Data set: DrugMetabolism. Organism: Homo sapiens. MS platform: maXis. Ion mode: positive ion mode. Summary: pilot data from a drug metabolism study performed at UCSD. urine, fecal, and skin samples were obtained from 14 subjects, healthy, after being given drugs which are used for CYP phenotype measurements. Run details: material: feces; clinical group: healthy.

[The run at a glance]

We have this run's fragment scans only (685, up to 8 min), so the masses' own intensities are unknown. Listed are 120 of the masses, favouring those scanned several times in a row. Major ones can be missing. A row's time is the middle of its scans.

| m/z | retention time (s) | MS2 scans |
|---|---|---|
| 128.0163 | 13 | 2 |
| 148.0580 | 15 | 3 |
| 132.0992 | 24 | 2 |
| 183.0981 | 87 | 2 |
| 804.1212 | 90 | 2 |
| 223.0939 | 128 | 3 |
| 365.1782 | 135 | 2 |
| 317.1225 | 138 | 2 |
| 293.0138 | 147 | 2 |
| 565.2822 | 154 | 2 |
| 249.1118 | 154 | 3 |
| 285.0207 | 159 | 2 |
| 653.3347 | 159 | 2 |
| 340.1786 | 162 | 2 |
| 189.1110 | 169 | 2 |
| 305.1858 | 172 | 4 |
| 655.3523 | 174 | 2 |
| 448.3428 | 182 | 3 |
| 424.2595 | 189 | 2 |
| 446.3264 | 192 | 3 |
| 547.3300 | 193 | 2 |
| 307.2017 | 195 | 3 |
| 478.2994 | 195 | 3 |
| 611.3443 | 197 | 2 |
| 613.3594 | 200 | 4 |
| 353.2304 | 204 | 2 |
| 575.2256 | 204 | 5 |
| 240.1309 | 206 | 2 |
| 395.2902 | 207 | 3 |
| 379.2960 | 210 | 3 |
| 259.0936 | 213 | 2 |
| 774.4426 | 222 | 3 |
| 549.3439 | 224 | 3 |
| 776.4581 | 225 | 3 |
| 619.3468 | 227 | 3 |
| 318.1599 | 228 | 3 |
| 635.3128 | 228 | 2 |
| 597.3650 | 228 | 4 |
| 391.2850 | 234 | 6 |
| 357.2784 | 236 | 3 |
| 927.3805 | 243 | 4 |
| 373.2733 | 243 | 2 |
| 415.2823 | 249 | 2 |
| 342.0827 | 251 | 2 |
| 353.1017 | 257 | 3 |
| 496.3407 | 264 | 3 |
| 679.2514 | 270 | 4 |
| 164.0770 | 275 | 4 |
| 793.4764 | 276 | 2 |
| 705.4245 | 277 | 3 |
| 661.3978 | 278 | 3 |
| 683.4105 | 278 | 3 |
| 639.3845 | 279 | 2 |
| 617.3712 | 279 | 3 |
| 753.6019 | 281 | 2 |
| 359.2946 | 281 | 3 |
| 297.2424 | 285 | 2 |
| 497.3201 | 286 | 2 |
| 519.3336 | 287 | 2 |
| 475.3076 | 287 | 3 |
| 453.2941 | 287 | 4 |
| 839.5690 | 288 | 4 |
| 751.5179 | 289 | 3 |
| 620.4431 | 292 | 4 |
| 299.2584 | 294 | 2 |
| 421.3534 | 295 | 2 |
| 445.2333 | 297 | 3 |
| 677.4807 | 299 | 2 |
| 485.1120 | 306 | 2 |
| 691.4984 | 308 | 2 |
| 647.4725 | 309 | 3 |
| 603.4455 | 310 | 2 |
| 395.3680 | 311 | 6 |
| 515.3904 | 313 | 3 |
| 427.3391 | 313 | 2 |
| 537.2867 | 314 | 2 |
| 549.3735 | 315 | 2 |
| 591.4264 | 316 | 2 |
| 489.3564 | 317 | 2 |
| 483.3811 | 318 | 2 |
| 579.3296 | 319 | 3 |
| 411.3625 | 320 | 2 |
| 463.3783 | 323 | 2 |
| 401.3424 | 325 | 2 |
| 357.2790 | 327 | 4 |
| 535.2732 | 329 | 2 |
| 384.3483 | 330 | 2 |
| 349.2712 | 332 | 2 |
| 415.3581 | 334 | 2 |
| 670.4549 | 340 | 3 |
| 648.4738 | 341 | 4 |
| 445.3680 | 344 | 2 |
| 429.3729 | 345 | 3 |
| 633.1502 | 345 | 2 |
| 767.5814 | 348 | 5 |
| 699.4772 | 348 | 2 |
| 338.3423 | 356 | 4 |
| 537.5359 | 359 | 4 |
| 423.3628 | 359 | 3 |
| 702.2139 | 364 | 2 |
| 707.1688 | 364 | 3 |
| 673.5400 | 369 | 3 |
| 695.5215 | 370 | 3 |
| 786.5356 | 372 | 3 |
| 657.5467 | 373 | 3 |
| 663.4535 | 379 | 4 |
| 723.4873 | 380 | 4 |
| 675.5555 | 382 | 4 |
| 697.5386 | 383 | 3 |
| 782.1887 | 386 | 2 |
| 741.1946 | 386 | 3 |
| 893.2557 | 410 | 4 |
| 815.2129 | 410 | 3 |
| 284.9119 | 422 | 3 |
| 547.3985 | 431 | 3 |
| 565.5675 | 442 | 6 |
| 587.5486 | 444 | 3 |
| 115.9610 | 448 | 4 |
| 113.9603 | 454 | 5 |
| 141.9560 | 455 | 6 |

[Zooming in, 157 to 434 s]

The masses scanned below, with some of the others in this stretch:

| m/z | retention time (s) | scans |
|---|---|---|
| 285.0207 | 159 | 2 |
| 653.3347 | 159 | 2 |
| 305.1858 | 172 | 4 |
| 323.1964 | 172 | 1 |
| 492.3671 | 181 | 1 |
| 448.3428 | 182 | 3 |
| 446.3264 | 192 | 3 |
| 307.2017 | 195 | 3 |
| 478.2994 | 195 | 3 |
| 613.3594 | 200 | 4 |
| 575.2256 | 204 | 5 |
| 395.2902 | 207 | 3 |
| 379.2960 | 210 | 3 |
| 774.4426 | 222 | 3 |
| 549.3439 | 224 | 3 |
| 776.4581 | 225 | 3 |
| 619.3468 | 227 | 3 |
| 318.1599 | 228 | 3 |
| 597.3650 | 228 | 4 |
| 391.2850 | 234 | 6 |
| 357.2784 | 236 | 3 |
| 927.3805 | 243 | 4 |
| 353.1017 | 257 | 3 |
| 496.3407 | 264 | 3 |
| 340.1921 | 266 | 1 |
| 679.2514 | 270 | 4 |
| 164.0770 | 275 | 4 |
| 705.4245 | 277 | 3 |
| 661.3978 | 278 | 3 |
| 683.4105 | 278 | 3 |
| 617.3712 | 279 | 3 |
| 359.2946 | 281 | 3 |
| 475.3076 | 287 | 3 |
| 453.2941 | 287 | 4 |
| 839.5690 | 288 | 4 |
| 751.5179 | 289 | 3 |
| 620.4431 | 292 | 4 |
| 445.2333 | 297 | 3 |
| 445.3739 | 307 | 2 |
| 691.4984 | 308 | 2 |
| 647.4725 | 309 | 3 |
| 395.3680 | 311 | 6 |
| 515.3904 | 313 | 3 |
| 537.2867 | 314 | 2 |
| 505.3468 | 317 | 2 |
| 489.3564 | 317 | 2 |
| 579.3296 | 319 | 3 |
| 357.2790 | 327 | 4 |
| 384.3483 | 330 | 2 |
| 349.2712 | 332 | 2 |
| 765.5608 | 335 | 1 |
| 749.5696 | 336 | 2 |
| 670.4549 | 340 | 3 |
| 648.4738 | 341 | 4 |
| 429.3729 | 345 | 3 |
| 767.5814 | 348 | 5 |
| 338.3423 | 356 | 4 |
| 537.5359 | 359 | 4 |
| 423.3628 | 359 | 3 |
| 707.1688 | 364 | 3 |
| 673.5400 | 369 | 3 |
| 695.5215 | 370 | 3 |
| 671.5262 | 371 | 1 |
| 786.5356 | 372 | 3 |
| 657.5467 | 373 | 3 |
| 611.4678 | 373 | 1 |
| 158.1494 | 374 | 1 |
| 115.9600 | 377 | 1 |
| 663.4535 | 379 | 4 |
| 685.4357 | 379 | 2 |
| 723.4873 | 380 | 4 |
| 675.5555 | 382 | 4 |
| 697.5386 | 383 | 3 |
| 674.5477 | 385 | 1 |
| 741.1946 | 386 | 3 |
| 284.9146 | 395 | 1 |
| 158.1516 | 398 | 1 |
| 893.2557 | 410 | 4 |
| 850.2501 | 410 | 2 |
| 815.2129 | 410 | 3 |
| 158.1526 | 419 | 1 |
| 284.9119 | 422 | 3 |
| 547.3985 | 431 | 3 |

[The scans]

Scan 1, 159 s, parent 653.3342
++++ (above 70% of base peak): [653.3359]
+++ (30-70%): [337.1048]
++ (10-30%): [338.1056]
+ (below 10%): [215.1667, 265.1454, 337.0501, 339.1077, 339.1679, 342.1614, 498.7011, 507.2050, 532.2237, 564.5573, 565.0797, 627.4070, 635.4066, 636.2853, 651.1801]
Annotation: Ion formula probably C28H54NaO15+. This ion alone may not settle the call. (p = 0.70).
Peaks:
- 507.2050 = C20H36NaO13+
- 653.3359 = C28H54NaO15+ (precursor)

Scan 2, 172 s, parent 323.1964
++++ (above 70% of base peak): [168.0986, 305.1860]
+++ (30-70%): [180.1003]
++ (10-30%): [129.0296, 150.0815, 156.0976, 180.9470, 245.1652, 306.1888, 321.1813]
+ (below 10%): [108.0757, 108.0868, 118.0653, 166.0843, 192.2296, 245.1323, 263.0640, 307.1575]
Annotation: Ion formula probably C17H27N2O4+. (p = 0.51).
Peaks:
- 118.0653 = C8H8N+
- 129.0296 = C4H5N2O3+
- 166.0843 = C9H12NO2+
- 180.1003 = C10H14NO2+
- 245.1652 = C15H21N2O+ (C2H6O3 lost)
- 305.1860 = C17H25N2O3+ (H2O lost)

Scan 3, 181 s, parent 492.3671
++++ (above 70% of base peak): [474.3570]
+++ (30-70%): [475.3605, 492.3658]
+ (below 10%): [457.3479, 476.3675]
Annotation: Ion formula probably C29H50NO5+. This scan alone may not settle the call. (p = 0.78).
Peaks:
- 474.3570 = C29H48NO4+ (H2O lost)
- 492.3658 = C29H50NO5+ (precursor)

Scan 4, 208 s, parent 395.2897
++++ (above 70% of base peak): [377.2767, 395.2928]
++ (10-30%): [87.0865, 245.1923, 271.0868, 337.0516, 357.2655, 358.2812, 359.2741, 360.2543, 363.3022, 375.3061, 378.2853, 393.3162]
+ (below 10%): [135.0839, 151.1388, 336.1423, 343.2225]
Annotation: Ion formula probably C22H39N2O4+.

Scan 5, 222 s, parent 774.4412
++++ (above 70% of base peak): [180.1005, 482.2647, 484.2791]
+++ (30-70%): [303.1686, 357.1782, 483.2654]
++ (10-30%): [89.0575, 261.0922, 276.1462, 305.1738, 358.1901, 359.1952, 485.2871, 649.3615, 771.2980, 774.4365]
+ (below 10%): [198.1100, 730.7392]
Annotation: Ion formula probably C43H60N5O8+. (p = 0.60).
Peaks:
- 180.1005 = C10H14NO2+
- 261.0922 = C18H13O2+
- 303.1686 = C17H23N2O3+
- 774.4365 = C43H60N5O8+ (precursor)

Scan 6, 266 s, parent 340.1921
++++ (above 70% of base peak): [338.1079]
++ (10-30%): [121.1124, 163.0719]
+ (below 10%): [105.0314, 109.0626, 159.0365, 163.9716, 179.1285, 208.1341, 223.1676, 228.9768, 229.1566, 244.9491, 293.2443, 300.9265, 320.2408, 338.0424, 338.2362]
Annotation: Ion formula probably C21H26NO3+. This scan alone may not settle the call. Some main peaks are unassigned, so the spectrum may be mixed.

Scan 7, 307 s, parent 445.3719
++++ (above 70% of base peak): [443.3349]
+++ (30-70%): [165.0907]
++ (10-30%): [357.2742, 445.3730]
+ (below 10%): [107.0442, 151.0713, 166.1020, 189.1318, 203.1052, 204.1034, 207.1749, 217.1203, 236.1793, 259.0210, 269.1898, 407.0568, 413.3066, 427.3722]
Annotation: The ion is C29H49O3+. This scan alone may not settle the call.

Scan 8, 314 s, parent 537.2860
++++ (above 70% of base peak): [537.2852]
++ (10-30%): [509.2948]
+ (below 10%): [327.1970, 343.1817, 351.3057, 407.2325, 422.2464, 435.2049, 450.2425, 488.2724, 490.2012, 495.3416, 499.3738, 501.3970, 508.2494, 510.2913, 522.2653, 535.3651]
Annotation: Not annotated.

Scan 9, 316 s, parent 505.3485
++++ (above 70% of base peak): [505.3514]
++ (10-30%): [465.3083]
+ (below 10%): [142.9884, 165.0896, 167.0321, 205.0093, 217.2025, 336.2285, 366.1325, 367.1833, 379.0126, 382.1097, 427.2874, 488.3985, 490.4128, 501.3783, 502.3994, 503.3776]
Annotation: Ion formula probably C28H50NaO6+. This ion alone may not settle the call.

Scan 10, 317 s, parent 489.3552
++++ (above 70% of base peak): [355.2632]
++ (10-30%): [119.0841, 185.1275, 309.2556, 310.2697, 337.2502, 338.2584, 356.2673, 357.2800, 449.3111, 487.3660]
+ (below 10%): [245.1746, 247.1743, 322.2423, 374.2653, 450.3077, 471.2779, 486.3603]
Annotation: Ion formula probably C30H49O5+. (p = 0.78).
Peaks:
- 119.0841 = C9H11+
- 245.1746 = C13H25O4+
- 309.2556 = C23H33+
- 355.2632 = C24H35O2+
- 357.2800 = C24H37O2+
Chance of each structure for C30H48O5 [M+H]+:
- COC(=O)CCC(C)C1CCC2C3C(=O)CC4CC(OC5CCCCO5)CCC4(C)C3CCC12C 0.19
- COC(=O)CCC(C)C1CCC2C3CC(OC4CCCCO4)C4CC(=O)CCC4(C)C3CCC12C 0.04
- other 0.77

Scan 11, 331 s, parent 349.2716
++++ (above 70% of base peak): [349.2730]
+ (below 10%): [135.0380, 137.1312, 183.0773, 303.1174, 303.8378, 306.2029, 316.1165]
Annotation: Ion formula probably C22H37O3+. This scan alone may not settle the call.

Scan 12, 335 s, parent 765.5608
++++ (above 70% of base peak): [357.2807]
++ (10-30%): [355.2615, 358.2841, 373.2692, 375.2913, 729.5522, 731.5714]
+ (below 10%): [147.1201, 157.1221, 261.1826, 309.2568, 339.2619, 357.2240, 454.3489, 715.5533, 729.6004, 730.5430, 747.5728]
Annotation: Ion formula probably C48H77O7+. (p = 0.55).
Peaks:
- 157.1221 = C9H17O2+
- 261.1826 = C17H25O2+
- 309.2568 = C23H33+
- 355.2615 = C24H35O2+
- 357.2240 = C19H33O6+
- 357.2807 = C24H37O2+
- 373.2692 = C24H37O3+
- 375.2913 = C24H39O3+
- 715.5533 = C44H75O7+ (C4H2 lost)
Chance of each structure for C48H76O7 [M+H]+:
- CC(CCC(=O)OC1CCC2(C)C(C1)CC(O)C1C2CCC2(C)C(C(C)CCC(=O)O)CCC12)C1CCC2C3C(=O)CC4CC(O)CCC4(C)C3CCC12C 0.07
- CC(CCC(=O)OC1CCC2(C)C(CCC3C2CC(O)C2(C)C(C(C)CCC(=O)O)CCC32)C1)C1CCC2C3CCC4CC(O)CCC4(C)C3CC(=O)C12C 0.03
- other 0.90

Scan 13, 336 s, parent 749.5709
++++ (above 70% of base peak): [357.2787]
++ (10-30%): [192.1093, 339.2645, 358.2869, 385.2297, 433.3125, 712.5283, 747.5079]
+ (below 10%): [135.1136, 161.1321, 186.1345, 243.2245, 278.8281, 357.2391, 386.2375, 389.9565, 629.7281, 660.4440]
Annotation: Ion formula probably C48H77O6+. (p = 0.89).
Peaks:
- 161.1321 = C12H17+
- 339.2645 = C24H35O+
- 357.2391 = C23H33O3+
- 357.2787 = C24H37O2+
- 433.3125 = C30H41O2+

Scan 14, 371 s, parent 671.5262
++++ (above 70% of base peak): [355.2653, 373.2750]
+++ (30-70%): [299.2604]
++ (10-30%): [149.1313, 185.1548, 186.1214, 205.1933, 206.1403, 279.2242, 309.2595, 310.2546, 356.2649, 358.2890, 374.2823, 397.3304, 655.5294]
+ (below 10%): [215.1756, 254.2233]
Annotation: Likely formula C42H70O6 ([M+H]+, ion C42H71O6+). (p = 0.88). Likely class: Steroids and steroid derivatives. This scan alone may not settle the call.
Peaks:
- 149.1313 = C11H17+
- 205.1933 = C15H25+
- 309.2595 = C23H33+
- 355.2653 = C24H35O2+
- 373.2750 = C24H37O3+
- 397.3304 = C24H45O4+

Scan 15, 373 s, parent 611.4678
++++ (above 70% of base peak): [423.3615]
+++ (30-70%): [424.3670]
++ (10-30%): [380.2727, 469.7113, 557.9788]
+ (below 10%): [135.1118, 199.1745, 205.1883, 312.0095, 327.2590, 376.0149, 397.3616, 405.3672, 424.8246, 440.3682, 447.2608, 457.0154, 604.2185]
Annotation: Likely formula C39H62O5 ([M+H]+, ion C39H63O5+). (p = 0.81). Likely class: Prenol lipids. This scan alone may not settle the call.
Peaks:
- 397.3616 = C25H49O3+
- 405.3672 = C27H49O2+
- 423.3615 = C30H47O+

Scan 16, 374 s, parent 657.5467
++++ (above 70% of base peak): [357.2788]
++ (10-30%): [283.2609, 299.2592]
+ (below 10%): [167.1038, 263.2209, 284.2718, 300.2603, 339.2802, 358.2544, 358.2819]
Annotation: Ion formula probably C42H73O5+. (p = 0.56).
Peaks:
- 263.2209 = C14H31O4+
- 283.2609 = C18H35O2+
- 299.2592 = C18H35O3+
- 357.2788 = C24H37O2+
Chance of each structure for C42H72O5 [M+H]+:
- CCCCCCCCC=CCCCCCCCC(=O)OC1CCC2(C)C(C1)CC(O)C1C2CCC2(C)C(C(C)CCC(=O)O)CCC12 (in silico) 0.09
- CCCCCCCCC=CCCCCCCCC(=O)OC1CCC2(C)C(CCC3C2CC(O)C2(C)C(C(C)CCC(=O)O)CCC32)C1 0.05
- CCCCCCCCC=CCCCCCCCC(=O)OC1CC2CC(O)CCC2(C)C2CCC3(C)C(C(C)CCC(=O)O)CCC3C12 0.03
- other 0.83

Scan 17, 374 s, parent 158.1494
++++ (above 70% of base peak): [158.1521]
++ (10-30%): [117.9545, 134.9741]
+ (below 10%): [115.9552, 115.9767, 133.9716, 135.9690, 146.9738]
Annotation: Reads as inorganic or metal-containing ion. This scan alone may not settle the call. (p = 0.75)

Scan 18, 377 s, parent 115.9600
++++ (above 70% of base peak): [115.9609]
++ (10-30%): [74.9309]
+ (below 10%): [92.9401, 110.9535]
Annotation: Reads as inorganic or metal-containing ion. (p = 0.80)

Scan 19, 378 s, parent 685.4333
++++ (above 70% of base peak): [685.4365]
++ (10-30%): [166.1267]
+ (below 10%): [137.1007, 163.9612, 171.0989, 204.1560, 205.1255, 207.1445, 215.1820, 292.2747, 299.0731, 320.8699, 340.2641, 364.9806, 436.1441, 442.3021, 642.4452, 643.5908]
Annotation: The ion is C42H63NaO4P+. This ion alone may not settle the call.

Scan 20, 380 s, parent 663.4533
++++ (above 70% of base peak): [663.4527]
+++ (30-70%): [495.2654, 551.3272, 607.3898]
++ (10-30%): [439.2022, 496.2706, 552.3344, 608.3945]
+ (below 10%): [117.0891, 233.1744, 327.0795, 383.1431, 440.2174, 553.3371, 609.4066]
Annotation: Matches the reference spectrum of Tris(2,4-di-tert-butylphenyl)phosphate. Formula C42H63O4P, ion [M+H]+, structure c1(C(C)(C)C)cc(C(C)(C)C)ccc1OP(=O)(Oc1ccc(C(C)(C)C)cc1C(C)(C)C)Oc1ccc(C(C)(C)C)cc1C(C)(C)C. Belongs to Organic phosphoric acids and derivatives.
Peaks:
- 383.1431 = C22H24O4P+
- 439.2022 = C26H32O4P+
- 495.2654 = C30H40O4P+
- 551.3272 = C34H48O4P+
- 607.3898 = C38H56O4P+ (C4H8 lost)
- 663.4527 = C42H64O4P+ (precursor)

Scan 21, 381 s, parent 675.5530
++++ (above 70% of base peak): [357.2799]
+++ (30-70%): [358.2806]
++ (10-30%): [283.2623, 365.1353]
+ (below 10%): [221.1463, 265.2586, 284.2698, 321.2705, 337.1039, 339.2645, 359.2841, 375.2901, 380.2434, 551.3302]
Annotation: Ion formula probably C42H75O6+. (p = 0.68).
Peaks:
- 283.2623 = C18H35O2+
- 339.2645 = C24H35O+
- 357.2799 = C24H37O2+
- 375.2901 = C24H39O3+
Chance of each structure for C42H74O6 [M+H]+:
- CCCCCCC(O)CCCCCCCCCCC(=O)OC1CCC2(C)C(CCC3C2CC(O)C2(C)C(C(C)CCC(=O)O)CCC32)C1 (in silico) 0.07
- CCCCCCC(O)CCCCCCCCCCC(=O)OC1CCC2(C)C(C1)CC(O)C1C2CCC2(C)C(C(C)CCC(=O)O)CCC12 (in silico) 0.04
- other 0.89

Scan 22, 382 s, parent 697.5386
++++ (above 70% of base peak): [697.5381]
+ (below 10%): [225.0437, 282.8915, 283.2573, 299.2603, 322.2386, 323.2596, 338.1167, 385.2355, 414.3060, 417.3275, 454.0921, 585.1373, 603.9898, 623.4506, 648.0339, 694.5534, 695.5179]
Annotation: Ion formula probably C42H74NaO6+. This ion alone may not settle the call.

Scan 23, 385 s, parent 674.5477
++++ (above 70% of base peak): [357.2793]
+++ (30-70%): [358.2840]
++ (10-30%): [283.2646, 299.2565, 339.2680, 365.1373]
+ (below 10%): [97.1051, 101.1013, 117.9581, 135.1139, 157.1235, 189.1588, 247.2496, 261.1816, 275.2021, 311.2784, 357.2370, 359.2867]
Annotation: Ion formula probably C42H73O6+. The selected precursor is its M+1 isotope peak. (p = 0.61)

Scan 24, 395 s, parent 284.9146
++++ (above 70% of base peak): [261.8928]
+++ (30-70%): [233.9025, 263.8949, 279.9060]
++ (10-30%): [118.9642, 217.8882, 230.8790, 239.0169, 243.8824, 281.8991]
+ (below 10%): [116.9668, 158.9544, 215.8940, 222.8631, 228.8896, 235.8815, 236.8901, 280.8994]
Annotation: Reads as inorganic or metal-containing ion. This scan alone may not settle the call. (p = 0.78)

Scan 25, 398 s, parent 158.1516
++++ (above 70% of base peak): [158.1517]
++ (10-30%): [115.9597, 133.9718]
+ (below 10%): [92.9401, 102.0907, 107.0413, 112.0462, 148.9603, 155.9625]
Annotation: Reads as inorganic or metal-containing ion. This scan alone may not settle the call. (p = 0.56)

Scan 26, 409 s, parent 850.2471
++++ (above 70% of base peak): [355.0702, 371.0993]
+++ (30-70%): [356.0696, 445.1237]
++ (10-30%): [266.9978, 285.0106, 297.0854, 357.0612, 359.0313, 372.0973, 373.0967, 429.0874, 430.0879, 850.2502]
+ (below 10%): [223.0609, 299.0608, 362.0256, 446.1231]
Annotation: Reads as siloxane background ion. This scan alone may not settle the call. (p = 0.93)

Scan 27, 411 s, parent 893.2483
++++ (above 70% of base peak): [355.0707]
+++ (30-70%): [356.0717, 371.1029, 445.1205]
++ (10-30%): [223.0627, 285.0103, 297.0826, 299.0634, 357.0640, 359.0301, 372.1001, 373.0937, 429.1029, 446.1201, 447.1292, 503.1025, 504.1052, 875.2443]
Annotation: Reads as siloxane background ion. This scan alone may not settle the call. (p = 0.88)

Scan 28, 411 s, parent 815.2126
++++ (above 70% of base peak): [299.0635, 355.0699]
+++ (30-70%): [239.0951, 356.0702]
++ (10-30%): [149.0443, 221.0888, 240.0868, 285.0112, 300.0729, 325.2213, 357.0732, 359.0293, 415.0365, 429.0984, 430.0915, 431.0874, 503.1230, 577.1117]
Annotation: Reads as siloxane background ion. This scan alone may not settle the call. (p = 0.93)

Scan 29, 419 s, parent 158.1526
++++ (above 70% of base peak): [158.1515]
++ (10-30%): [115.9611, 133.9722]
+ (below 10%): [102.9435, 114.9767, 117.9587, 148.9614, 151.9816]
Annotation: Reads as inorganic or metal-containing ion. (p = 0.80)

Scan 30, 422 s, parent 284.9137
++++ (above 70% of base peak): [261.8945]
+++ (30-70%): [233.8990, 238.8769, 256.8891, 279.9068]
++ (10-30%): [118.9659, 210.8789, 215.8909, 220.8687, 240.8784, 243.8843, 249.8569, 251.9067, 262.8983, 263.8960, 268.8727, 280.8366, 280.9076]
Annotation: Reads as inorganic or metal-containing ion. This scan alone may not settle the call. (p = 0.78)

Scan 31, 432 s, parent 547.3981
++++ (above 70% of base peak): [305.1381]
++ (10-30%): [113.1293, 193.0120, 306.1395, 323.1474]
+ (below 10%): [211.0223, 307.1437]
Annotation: Likely formula C33H54O6 ([M+H]+, ion C33H55O6+). (p = 0.94). Likely class: Benzene and substituted derivatives.
Peaks:
- 193.0120 = C9H5O5+
- 211.0223 = C9H7O6+
- 305.1381 = C17H21O5+
- 323.1474 = C17H23O6+

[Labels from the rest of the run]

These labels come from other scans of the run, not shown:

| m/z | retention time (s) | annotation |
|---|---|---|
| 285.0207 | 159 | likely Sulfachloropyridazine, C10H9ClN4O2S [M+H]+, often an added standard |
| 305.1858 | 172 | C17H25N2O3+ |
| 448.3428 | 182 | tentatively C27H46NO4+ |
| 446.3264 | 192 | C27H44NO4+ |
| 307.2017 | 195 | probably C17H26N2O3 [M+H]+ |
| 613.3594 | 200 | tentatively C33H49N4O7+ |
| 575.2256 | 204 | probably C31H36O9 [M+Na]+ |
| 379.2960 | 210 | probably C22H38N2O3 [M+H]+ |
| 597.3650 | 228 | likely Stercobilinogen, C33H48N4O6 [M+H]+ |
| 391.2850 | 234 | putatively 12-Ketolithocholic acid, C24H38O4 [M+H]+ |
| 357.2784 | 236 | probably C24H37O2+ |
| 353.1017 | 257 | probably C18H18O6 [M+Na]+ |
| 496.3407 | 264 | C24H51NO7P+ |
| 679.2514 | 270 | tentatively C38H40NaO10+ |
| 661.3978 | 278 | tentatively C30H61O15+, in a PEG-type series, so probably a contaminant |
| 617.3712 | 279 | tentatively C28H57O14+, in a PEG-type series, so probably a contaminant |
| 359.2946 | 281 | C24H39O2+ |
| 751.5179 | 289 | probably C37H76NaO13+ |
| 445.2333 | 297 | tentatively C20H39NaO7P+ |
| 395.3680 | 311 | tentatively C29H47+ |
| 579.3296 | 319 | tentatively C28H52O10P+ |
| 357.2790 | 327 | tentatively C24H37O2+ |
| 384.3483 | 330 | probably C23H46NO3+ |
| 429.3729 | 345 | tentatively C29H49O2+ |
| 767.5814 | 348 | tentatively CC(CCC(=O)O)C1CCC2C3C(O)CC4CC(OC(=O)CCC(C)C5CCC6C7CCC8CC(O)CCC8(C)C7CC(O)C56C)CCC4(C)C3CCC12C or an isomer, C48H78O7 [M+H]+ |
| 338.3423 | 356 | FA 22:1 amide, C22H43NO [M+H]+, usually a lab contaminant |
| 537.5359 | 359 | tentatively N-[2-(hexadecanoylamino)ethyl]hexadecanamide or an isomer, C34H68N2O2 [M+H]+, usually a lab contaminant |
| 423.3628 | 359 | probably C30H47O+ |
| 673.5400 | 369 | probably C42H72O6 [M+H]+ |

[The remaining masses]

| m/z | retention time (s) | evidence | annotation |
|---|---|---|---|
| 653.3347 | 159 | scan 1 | tentatively C28H54NaO15+ |
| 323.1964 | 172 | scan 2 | tentatively C17H27N2O4+ |
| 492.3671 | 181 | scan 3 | tentatively C29H50NO5+ |
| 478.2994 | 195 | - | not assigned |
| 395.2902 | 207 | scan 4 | tentatively C22H39N2O4+ |
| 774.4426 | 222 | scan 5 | tentatively C43H60N5O8+ |
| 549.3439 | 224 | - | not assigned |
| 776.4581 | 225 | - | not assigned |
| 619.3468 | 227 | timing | probably [M+Na]+ of the molecule that gives 597.3650 (likely Stercobilinogen) |
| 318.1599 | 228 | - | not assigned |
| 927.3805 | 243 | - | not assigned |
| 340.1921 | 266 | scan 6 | tentatively C21H26NO3+ (the spectrum may be mixed) |
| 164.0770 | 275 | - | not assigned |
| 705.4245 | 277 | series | probably an ethoxylated polymer, one of a series 44.026 Da apart in neutral mass |
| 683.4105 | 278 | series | probably an ethoxylated polymer, one of a series 44.026 Da apart in neutral mass |
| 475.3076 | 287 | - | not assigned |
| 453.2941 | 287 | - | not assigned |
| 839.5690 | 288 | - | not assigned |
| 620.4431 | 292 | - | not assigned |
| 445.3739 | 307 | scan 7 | probably C29H49O3+ |
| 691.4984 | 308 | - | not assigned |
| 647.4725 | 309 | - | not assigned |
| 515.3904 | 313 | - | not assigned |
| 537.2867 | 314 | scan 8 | not assigned |
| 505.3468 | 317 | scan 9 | tentatively C28H50NaO6+ |
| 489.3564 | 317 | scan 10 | tentatively C30H49O5+ |
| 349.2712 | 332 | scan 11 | tentatively C22H37O3+ |
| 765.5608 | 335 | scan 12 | tentatively C48H77O7+ |
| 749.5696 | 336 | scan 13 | tentatively C48H77O6+ |
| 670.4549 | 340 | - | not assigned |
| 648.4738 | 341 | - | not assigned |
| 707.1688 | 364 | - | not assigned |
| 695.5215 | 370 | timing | probably [M+Na]+ of the molecule that gives 673.5400 (C42H72O6) |
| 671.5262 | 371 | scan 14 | probably C42H70O6 [M+H]+ |
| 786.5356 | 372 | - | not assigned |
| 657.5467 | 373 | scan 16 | tentatively C42H73O5+ |
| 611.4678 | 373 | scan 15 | probably C39H62O5 [M+H]+ |
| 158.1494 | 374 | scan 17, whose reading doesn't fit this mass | not assigned |
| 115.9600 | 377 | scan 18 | probably an inorganic or metal-containing ion |
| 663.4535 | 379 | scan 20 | putatively Tris(2,4-di-tert-butylphenyl)phosphate, C42H63O4P [M+H]+, usually a lab contaminant |
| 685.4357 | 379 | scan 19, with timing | probably [M+Na]+ of the molecule that gives 663.4535 (putatively Tris(2,4-di-tert-butylphenyl)phosphate), usually a lab contaminant |
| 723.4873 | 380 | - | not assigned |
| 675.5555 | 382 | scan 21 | tentatively C42H75O6+ |
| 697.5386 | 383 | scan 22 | tentatively C42H74NaO6+ |
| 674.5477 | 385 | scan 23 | perhaps an isotope peak of C42H73O6+ |
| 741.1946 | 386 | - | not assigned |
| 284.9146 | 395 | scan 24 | probably an inorganic or metal-containing ion |
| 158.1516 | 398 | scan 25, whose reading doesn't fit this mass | not assigned |
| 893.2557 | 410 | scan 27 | probably a siloxane background ion |
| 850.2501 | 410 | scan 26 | probably a siloxane background ion |
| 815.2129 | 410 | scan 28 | probably a siloxane background ion |
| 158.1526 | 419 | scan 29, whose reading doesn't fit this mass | not assigned |
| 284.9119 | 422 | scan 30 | probably an inorganic or metal-containing ion |
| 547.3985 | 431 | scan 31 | probably C33H54O6 [M+H]+ |

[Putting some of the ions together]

- At 228 s, 2 masses probably come from one molecule, likely Stercobilinogen (C33H48N4O6): 597.3650 [M+H]+ and 619.3468 [M+Na]+.
- At 369 s, 2 masses probably come from one molecule, C42H72O6: 673.5400 [M+H]+ and 695.5215 [M+Na]+.
- At 379 s, 2 masses probably come from one molecule, putatively Tris(2,4-di-tert-butylphenyl)phosphate (C42H63O4P), usually a lab contaminant: 663.4535 [M+H]+ and 685.4357 [M+Na]+.